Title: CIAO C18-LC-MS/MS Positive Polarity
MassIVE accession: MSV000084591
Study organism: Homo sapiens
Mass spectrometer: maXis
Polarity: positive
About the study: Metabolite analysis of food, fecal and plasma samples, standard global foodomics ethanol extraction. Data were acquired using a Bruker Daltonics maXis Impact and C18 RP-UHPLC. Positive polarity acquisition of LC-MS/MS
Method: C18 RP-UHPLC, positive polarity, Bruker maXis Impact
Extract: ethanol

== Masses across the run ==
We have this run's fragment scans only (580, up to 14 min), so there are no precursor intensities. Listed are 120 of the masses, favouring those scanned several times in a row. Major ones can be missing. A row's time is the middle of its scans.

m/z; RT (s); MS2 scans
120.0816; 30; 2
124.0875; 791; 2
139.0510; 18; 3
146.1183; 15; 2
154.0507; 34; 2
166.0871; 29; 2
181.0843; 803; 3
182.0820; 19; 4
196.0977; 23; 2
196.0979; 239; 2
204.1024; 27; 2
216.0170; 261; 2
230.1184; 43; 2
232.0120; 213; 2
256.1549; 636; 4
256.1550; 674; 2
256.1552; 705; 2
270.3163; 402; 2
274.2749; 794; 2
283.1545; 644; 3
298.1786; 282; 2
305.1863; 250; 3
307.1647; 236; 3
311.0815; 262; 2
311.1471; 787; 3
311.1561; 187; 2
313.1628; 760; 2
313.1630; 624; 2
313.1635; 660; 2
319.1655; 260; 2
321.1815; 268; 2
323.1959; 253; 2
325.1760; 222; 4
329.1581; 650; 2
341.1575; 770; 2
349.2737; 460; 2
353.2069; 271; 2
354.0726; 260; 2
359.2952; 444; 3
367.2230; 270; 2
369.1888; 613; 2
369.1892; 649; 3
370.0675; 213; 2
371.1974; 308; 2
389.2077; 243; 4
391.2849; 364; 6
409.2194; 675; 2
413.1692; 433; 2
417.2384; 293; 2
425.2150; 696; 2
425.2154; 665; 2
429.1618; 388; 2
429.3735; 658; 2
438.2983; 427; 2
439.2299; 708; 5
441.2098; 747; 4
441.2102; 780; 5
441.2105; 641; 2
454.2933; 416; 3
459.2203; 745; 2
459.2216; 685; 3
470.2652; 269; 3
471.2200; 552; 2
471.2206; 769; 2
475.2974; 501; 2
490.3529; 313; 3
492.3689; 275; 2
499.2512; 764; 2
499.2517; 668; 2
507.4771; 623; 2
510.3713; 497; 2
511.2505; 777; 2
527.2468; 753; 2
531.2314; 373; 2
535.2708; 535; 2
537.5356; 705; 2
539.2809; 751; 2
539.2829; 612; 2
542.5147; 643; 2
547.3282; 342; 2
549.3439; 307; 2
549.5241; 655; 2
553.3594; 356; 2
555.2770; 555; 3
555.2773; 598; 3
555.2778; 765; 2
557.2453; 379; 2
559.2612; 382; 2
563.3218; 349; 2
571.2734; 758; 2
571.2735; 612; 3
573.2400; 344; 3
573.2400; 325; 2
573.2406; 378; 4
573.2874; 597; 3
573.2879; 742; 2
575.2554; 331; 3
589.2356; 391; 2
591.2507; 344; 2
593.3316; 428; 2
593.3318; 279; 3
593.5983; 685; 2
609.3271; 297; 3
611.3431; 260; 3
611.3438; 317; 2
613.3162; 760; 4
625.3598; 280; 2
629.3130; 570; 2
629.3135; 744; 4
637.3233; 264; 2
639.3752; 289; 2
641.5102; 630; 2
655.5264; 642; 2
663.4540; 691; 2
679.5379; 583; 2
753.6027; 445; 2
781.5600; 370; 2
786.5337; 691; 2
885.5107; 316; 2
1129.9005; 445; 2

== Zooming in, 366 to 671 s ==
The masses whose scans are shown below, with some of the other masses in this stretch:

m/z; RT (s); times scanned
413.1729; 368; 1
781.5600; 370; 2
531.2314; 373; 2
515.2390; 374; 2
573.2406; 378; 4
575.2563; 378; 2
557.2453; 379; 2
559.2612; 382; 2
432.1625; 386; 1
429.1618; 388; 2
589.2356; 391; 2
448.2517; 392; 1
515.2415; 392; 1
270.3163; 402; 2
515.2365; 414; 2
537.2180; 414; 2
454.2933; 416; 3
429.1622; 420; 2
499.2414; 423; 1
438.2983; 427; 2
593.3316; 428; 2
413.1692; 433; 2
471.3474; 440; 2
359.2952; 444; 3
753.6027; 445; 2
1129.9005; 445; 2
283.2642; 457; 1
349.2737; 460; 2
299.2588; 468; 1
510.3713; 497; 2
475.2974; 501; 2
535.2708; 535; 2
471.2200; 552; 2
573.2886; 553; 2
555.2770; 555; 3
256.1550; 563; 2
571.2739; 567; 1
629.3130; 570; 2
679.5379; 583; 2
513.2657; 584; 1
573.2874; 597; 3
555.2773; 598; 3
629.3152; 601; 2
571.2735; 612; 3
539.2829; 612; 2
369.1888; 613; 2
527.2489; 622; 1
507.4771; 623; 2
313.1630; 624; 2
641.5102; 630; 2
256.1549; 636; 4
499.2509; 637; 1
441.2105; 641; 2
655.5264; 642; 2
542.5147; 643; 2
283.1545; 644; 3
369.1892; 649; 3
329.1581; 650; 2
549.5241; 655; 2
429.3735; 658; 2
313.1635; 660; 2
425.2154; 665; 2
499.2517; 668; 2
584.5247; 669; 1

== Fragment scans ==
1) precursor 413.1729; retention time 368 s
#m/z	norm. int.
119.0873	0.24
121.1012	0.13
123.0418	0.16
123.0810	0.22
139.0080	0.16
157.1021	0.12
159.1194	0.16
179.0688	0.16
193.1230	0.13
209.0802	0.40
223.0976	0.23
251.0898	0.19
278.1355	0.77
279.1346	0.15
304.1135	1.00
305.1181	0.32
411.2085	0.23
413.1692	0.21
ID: Small ions: 157.1021 C12H13+, 119.0873 C9H11+. No confident formula. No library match.

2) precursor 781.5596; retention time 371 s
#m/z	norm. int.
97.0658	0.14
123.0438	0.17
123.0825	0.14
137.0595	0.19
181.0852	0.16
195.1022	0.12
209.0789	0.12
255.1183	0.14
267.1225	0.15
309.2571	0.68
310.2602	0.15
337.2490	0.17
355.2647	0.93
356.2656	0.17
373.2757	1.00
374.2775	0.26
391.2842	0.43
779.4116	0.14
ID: Composition C48H77O8+; not identified further. This scan alone may not settle the call. (p = 0.91).
Peak formulas, by exact mass: m/z 391.2842 C24H39O4+; m/z 373.2757 C24H37O3+; m/z 355.2647 C24H35O2+; m/z 309.2571 C23H33+; m/z 267.1225 C14H19O5+; m/z 97.0658 C6H9O+

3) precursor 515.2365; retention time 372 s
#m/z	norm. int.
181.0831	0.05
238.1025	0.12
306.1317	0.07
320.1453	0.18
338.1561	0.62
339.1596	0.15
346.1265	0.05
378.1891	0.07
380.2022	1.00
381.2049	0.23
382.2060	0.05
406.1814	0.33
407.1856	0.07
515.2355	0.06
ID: C31H32FN2O4+; most likely C31H31FN2O4 as [M+H]+. No structure assigned. (p = 0.83).
Structure candidates for C31H31FN2O4 [M+H]+, most likely first: CC(C)c1c(C(=O)Nc2ccc(O)cc2)c(-c2ccccc2)c(-c2ccc(F)cc2)n1CCCCC(=O)O (in silico) 16%; other 84%
Peak formulas, by exact mass: m/z 515.2355 C31H32FN2O4+ (precursor); m/z 346.1265 C22H17FNO2+; m/z 238.1025 C16H13FN+

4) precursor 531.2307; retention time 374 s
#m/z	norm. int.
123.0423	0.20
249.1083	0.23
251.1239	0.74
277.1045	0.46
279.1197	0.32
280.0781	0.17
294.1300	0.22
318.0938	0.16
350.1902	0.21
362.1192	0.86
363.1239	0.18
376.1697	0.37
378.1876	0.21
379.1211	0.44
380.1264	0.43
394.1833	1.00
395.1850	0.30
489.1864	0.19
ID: Neutral losses: C3H6 to 489.1864. No confident formula. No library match.

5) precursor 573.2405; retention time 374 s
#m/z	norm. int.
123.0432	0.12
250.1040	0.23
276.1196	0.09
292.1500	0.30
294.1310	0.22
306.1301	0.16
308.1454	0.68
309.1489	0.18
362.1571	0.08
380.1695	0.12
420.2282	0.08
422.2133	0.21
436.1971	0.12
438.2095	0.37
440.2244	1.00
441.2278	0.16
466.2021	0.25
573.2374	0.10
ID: C33H34FN2O6+; most likely C33H33FN2O6 as [M+H]+. No structure assigned. (p = 0.73).
Peak formulas, by exact mass: m/z 573.2374 C33H34FN2O6+ (precursor); m/z 380.1695 C23H23FNO3+; m/z 292.1500 C20H19FN+; m/z 276.1196 C19H15FN+; m/z 250.1040 C17H13FN+

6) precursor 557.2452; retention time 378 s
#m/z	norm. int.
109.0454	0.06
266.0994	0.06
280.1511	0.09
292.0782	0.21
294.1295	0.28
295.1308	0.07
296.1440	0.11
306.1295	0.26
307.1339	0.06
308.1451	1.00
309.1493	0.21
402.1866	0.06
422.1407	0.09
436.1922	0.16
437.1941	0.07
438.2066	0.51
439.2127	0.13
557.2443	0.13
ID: C33H34FN2O5+; most likely C33H33FN2O5 as [M+H]+. No structure assigned. (p = 0.86).
Structure candidates for C33H33FN2O5 [M+H]+, most likely first: CC(C)C1(C(=O)Nc2ccccc2)C(=O)N(CCC2CC(O)CC(=O)O2)C(c2ccc(F)cc2)=C1c1ccccc1 16%; CC(C)c1c(OC(=O)Nc2ccccc2)c(-c2ccccc2)c(-c2ccc(F)cc2)n1CCC1CC(O)CC(=O)O1 5%; CC(C)c1c(C(=O)Nc2ccccc2)c(-c2ccccc2O)c(-c2ccc(F)cc2)n1CCC1CC(O)CC(=O)O1 (in silico) 3%; other 76%
Peak formulas, by exact mass: m/z 557.2443 C33H34FN2O5+ (precursor); m/z 280.1511 C19H19FN+; m/z 109.0454 C7H6F+

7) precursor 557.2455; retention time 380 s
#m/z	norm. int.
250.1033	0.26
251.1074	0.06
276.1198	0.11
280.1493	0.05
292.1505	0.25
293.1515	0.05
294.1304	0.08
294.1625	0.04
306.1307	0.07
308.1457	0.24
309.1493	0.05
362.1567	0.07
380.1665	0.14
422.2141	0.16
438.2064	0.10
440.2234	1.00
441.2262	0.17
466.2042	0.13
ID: Tentatively CC(C)c1c(C(=O)Nc2ccccc2)c(-c2ccc(F)cc2)c(-c2ccccc2)n1CCC(O)CC(=O)CC(=O)O or a related isomer (C33H33FN2O5, [M+H]+). (p = 0.52). Class: Pyrroles.
Peak formulas, by exact mass: m/z 438.2064 C29H28NO3+; m/z 292.1505 C20H19FN+; m/z 276.1198 C19H15FN+; m/z 250.1033 C17H13FN+

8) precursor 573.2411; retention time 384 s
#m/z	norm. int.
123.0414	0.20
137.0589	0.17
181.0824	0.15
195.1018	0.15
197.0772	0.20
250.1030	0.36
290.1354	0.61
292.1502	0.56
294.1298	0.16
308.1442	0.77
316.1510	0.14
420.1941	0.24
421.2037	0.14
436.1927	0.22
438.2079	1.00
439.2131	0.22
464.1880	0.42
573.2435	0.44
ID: Ion formula probably C33H34FN2O6+. (p = 0.56).
Peak formulas, by exact mass: m/z 573.2435 C33H34FN2O6+ (precursor); m/z 316.1510 C22H19FN+; m/z 292.1502 C20H19FN+; m/z 290.1354 C20H17FN+; m/z 250.1030 C17H13FN+; m/z 181.0824 C5H13N2O5+

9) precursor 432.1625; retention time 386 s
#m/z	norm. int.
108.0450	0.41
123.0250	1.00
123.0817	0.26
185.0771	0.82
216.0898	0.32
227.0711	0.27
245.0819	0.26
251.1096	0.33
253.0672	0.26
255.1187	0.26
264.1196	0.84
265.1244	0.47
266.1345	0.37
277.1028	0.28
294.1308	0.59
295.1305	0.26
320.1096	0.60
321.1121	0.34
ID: No confident formula. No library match.

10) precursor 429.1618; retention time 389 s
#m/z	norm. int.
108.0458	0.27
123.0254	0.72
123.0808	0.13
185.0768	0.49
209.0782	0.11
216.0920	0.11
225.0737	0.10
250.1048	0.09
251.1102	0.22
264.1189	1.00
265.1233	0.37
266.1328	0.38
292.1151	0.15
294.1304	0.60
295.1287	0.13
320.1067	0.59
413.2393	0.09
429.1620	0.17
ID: Small ions: 108.0458 C6H6NO+. No confident formula. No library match.

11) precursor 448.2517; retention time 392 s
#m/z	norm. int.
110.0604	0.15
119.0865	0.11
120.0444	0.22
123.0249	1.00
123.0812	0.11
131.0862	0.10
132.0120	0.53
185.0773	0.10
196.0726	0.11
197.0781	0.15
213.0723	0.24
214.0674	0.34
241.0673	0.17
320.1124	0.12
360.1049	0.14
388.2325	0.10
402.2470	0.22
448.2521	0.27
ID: Ion formula probably C25H38NO4S+. This scan alone may not settle the call. (p = 0.78).
Peak formulas, by exact mass: m/z 448.2521 C25H38NO4S+ (precursor); m/z 402.2470 C24H36NO2S+ (CH2O2 lost); m/z 388.2325 C23H34NO2S+ (C2H4O2 lost); m/z 213.0723 C17H9+; m/z 196.0726 C10H12O4+•; m/z 132.0120 C4H6NO2S+; m/z 131.0862 C10H11+; m/z 120.0444 C7H6NO+; m/z 119.0865 C9H11+; m/z 110.0604 C6H8NO+

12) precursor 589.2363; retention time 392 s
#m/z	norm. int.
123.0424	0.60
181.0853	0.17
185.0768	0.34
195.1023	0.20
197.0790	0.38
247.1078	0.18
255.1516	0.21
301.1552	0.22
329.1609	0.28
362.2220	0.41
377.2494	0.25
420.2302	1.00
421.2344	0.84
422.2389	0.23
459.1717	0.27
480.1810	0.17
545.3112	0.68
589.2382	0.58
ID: No confident formula. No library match.

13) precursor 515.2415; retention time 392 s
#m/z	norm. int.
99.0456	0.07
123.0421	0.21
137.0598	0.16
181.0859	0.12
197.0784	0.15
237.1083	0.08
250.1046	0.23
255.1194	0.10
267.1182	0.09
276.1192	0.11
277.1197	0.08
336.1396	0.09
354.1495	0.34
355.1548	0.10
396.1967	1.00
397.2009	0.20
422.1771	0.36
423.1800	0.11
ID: Small ions: 99.0456 C5H7O2+. No confident formula. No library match.

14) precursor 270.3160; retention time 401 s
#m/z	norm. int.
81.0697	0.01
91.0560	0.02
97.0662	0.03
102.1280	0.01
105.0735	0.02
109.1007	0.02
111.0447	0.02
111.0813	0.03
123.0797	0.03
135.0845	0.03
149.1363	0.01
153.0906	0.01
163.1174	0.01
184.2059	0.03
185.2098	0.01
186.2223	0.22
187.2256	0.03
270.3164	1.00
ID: Composition C18H40N+; not identified further. This scan alone may not settle the call. (p = 0.96).
Peak formulas, by exact mass: m/z 270.3164 C18H40N+ (precursor); m/z 186.2223 C12H28N+ (C6H12 lost); m/z 184.2059 C12H26N+ (C6H14 lost); m/z 102.1280 C6H16N+

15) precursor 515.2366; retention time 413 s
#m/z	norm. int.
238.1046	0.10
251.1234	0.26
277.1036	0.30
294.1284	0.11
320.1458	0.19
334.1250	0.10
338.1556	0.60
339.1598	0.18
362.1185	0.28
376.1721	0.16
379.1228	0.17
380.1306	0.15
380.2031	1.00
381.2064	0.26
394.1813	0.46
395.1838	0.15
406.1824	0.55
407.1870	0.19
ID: Ion formula probably C31H32FN2O4+. (p = 0.59).
Peak formulas, by exact mass: m/z 362.1185 C22H17FNO3+; m/z 251.1234 C18H16F+; m/z 238.1046 C16H13FN+

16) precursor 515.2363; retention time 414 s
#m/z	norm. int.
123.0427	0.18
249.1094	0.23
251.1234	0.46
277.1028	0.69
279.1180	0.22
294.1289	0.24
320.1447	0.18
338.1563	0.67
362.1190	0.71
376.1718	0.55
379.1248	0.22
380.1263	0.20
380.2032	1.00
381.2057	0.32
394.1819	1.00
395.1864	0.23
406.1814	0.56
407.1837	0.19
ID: Ion formula probably C31H32FN2O4+. (p = 0.59).
Peak formulas, by exact mass: m/z 362.1190 C22H17FNO3+; m/z 251.1234 C18H16F+; m/z 249.1094 C18H14F+

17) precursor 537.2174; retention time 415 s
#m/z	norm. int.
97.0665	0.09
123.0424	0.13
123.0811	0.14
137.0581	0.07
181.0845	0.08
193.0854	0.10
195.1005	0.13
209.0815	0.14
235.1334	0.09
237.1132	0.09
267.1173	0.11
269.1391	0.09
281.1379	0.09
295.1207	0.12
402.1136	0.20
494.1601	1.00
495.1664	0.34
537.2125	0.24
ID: Ion formula probably C31H31FN2NaO4+. Another ion of the same compound would help confirm this.

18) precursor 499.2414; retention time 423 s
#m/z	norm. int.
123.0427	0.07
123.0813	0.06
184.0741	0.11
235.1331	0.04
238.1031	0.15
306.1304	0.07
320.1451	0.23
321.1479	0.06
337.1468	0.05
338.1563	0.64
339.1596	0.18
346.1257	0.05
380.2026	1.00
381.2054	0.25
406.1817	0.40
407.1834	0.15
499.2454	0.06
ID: Tentatively CC(C)c1c(C(=O)Nc2ccccc2)c(-c2ccccc2)c(-c2ccc(F)cc2)n1CCCCC(=O)O (C31H31FN2O3, [M+H]+). This scan alone may not settle the call. (p = 0.63).
Structure candidates for C31H31FN2O3 [M+H]+, most likely first: CC(C)c1c(C(=O)Nc2ccccc2)c(-c2ccccc2)c(-c2ccc(F)cc2)n1CCCCC(=O)O 63%; other 37%
Peak formulas, by exact mass: m/z 499.2454 C31H32FN2O3+ (precursor); m/z 346.1257 C22H17FNO2+; m/z 238.1031 C16H13FN+; m/z 235.1331 C14H19O3+

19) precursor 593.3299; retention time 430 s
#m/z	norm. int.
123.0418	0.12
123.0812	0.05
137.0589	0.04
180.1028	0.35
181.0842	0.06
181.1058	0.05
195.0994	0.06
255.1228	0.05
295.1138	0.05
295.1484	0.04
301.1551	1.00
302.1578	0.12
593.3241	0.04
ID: C33H45N4O6+; most likely C33H44N4O6 as [M+H]+. No structure assigned. (p = 0.90). Class: Tetrapyrroles and derivatives.
Peak formulas, by exact mass: m/z 301.1551 C17H21N2O3+; m/z 295.1484 C23H19+; m/z 295.1138 C22H15O+; m/z 181.0842 C5H13N2O5+; m/z 180.1028 C10H14NO2+

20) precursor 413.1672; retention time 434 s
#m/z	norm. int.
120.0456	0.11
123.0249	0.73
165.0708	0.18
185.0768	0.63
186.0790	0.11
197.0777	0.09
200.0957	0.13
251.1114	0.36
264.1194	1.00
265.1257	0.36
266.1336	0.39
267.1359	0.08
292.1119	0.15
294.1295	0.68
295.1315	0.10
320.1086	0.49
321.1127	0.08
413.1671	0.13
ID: Tentative formulas, best first: C23H23F2N2O3+, score 0.09. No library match.

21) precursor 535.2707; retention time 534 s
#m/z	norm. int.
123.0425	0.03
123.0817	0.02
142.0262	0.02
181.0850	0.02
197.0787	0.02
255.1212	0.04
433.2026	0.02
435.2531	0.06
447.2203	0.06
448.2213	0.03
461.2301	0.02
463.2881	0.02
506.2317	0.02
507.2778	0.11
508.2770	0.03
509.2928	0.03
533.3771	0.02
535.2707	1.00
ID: Neutral losses: CO to 507.2778. No confident formula. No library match.

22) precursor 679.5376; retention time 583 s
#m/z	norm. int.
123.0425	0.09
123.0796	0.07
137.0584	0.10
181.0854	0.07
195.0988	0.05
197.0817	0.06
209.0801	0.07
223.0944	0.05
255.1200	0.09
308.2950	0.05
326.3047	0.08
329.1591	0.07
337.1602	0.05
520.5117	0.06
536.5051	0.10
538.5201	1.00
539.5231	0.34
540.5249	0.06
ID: Tentatively the lipid PE-Cer 34:0;O3 (C36H75N2O7P, [M+H]+). This scan alone may not settle the call. (p = 0.58).
Peak formulas, by exact mass: m/z 538.5201 C34H68NO3+; m/z 536.5051 C34H66NO3+; m/z 520.5117 C34H66NO2+; m/z 326.3047 C20H40NO2+; m/z 308.2950 C20H38NO+

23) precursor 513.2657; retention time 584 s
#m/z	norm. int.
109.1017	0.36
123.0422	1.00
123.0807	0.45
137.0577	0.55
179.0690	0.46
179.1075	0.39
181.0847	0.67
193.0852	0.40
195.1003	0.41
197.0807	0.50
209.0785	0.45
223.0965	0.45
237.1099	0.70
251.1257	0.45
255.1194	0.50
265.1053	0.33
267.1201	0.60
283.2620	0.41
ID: Small ions: 109.1017 C8H13+. No confident formula. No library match.

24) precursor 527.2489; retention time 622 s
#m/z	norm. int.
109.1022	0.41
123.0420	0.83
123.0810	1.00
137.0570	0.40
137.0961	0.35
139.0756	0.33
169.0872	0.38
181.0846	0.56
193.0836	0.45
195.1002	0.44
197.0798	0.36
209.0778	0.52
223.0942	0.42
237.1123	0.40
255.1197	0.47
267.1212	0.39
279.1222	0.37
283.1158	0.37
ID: Small ions: 109.1022 C8H13+. No confident formula. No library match.

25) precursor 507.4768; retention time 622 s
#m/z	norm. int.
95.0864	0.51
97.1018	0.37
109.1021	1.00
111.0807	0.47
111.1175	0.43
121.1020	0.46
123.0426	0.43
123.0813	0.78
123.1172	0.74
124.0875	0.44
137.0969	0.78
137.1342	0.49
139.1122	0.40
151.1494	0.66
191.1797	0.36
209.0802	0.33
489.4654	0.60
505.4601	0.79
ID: Neutral losses: H2O to 489.4654. Small ions: 151.1494 C11H19+, 137.1342 C10H17+, 123.1172 C9H15+, 121.1020 C9H13+, 111.1175 C8H15+, 109.1021 C8H13+, 97.1018 C7H13+, 95.0864 C7H11+. No confident formula. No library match.

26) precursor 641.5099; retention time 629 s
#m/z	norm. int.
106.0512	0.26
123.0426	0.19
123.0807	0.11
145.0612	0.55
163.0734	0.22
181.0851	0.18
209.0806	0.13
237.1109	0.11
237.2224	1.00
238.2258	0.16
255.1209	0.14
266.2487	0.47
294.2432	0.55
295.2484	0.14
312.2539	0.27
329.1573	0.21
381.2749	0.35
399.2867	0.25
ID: C36H69N2O7+; most likely C36H68N2O7 as [M+H]+. No structure assigned. (p = 0.98). Class: Carboxylic acids and derivatives.
Structure candidates for C36H68N2O7 [M+H]+, most likely first: NAGlySer 15:0/16:0, CCCCCCCCCCCCCCC(=O)OC(CCCCCCCC)CCCCCCC(=O)NCC(=O)NC(CO)C(=O)O 23%; CC(C)CCCCCCCCCCCC(=O)OC(CCCCCCCCCCC(C)C)CC(=O)NCC(=O)NC(CO)C(=O)O 18%; Topostin D (D640), CCCCCCCCCCCCCC(CC(=O)NCC(=O)NC(CO)C(=O)O)OC(=O)CCCCCCCCCCCC(C)C 11%; other 48%
Peak formulas, by exact mass: m/z 399.2867 C21H39N2O5+; m/z 381.2749 C21H37N2O4+; m/z 312.2539 C18H34NO3+; m/z 294.2432 C18H32NO2+; m/z 266.2487 C17H32NO+; m/z 237.2224 C16H29O+; m/z 163.0734 C5H11N2O4+; m/z 145.0612 C5H9N2O3+; m/z 106.0512 C3H8NO3+

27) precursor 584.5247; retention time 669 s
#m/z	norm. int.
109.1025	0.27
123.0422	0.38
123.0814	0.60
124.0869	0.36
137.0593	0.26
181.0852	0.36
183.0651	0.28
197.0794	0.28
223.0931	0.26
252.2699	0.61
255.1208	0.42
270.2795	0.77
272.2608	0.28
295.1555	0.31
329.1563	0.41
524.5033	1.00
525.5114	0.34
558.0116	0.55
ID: Ion formula probably C35H70NO5+. (p = 0.59).
Peak formulas, by exact mass: m/z 524.5033 C33H66NO3+ (C2H4O2 lost); m/z 272.2608 C16H34NO2+; m/z 270.2795 C17H36NO+; m/z 252.2699 C17H34N+; m/z 183.0651 C9H11O4+; m/z 109.1025 C8H13+

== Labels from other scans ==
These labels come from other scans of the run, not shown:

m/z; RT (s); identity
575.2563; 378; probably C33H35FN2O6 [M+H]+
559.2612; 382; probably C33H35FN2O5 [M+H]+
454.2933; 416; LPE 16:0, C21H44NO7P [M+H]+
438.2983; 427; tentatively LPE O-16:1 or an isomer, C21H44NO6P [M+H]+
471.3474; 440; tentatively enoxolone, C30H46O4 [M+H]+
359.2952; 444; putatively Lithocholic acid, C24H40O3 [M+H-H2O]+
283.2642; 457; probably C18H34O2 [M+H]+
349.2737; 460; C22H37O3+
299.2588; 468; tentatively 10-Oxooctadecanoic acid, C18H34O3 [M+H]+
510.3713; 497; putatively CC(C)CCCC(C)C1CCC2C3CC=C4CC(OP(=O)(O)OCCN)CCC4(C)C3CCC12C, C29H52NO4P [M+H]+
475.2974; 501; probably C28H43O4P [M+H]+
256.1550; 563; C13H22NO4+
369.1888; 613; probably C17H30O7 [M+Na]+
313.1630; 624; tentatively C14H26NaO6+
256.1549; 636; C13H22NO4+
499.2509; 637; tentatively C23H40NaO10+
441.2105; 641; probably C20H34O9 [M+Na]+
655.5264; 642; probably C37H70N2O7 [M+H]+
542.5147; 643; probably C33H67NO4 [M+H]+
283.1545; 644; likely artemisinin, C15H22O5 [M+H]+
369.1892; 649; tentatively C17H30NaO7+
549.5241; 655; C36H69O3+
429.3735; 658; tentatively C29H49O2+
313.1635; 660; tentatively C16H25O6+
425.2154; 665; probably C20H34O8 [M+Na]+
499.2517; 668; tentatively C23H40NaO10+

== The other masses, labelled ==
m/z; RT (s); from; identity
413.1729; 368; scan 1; no label
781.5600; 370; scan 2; probably C48H77O8+
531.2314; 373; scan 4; no label
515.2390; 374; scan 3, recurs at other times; probably C31H31FN2O4 [M+H]+ (perhaps background, or a peak's tail)
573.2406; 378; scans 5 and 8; probably C33H33FN2O6 [M+H]+
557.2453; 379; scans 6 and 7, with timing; tentatively CC(C)c1c(C(=O)Nc2ccccc2)c(-c2ccc(F)cc2)c(-c2ccccc2)n1CCC(O)CC(=O)CC(=O)O or an isomer, C33H33FN2O5 [M+H]+, though it may just be [M+H-H2O]+ of the molecule that gives 575.2563 (C33H35FN2O6)
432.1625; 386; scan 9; no label
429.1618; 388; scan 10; no label
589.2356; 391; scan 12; no label
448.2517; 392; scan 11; tentatively C25H38NO4S+
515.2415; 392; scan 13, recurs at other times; no label (perhaps background, or a peak's tail)
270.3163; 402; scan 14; probably C18H40N+
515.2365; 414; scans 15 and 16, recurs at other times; tentatively C31H32FN2O4+ (perhaps background, or a peak's tail)
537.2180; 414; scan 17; tentatively C31H31FN2NaO4+
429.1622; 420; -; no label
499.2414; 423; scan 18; tentatively CC(C)c1c(C(=O)Nc2ccccc2)c(-c2ccccc2)c(-c2ccc(F)cc2)n1CCCCC(=O)O, C31H31FN2O3 [M+H]+
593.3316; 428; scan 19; probably C33H44N4O6 [M+H]+
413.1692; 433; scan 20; no label
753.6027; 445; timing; probably [2M+H]+ of the molecule that gives 359.2952 (putatively Lithocholic acid)
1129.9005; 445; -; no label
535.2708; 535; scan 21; no label
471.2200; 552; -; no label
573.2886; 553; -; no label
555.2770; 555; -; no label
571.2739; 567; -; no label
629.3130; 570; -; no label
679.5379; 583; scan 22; tentatively PE-Cer 34:0;O3, C36H75N2O7P [M+H]+
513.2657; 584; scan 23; no label
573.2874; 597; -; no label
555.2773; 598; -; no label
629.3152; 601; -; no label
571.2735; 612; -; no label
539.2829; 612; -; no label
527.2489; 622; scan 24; no label
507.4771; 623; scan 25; no label
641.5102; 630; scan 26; probably C36H68N2O7 [M+H]+
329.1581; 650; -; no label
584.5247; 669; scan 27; tentatively C35H70NO5+

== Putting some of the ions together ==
- At 444 s, 2 masses probably come from one molecule, putatively Lithocholic acid (C24H40O3): 359.2952 [M+H-H2O]+ and 753.6027 [2M+H]+.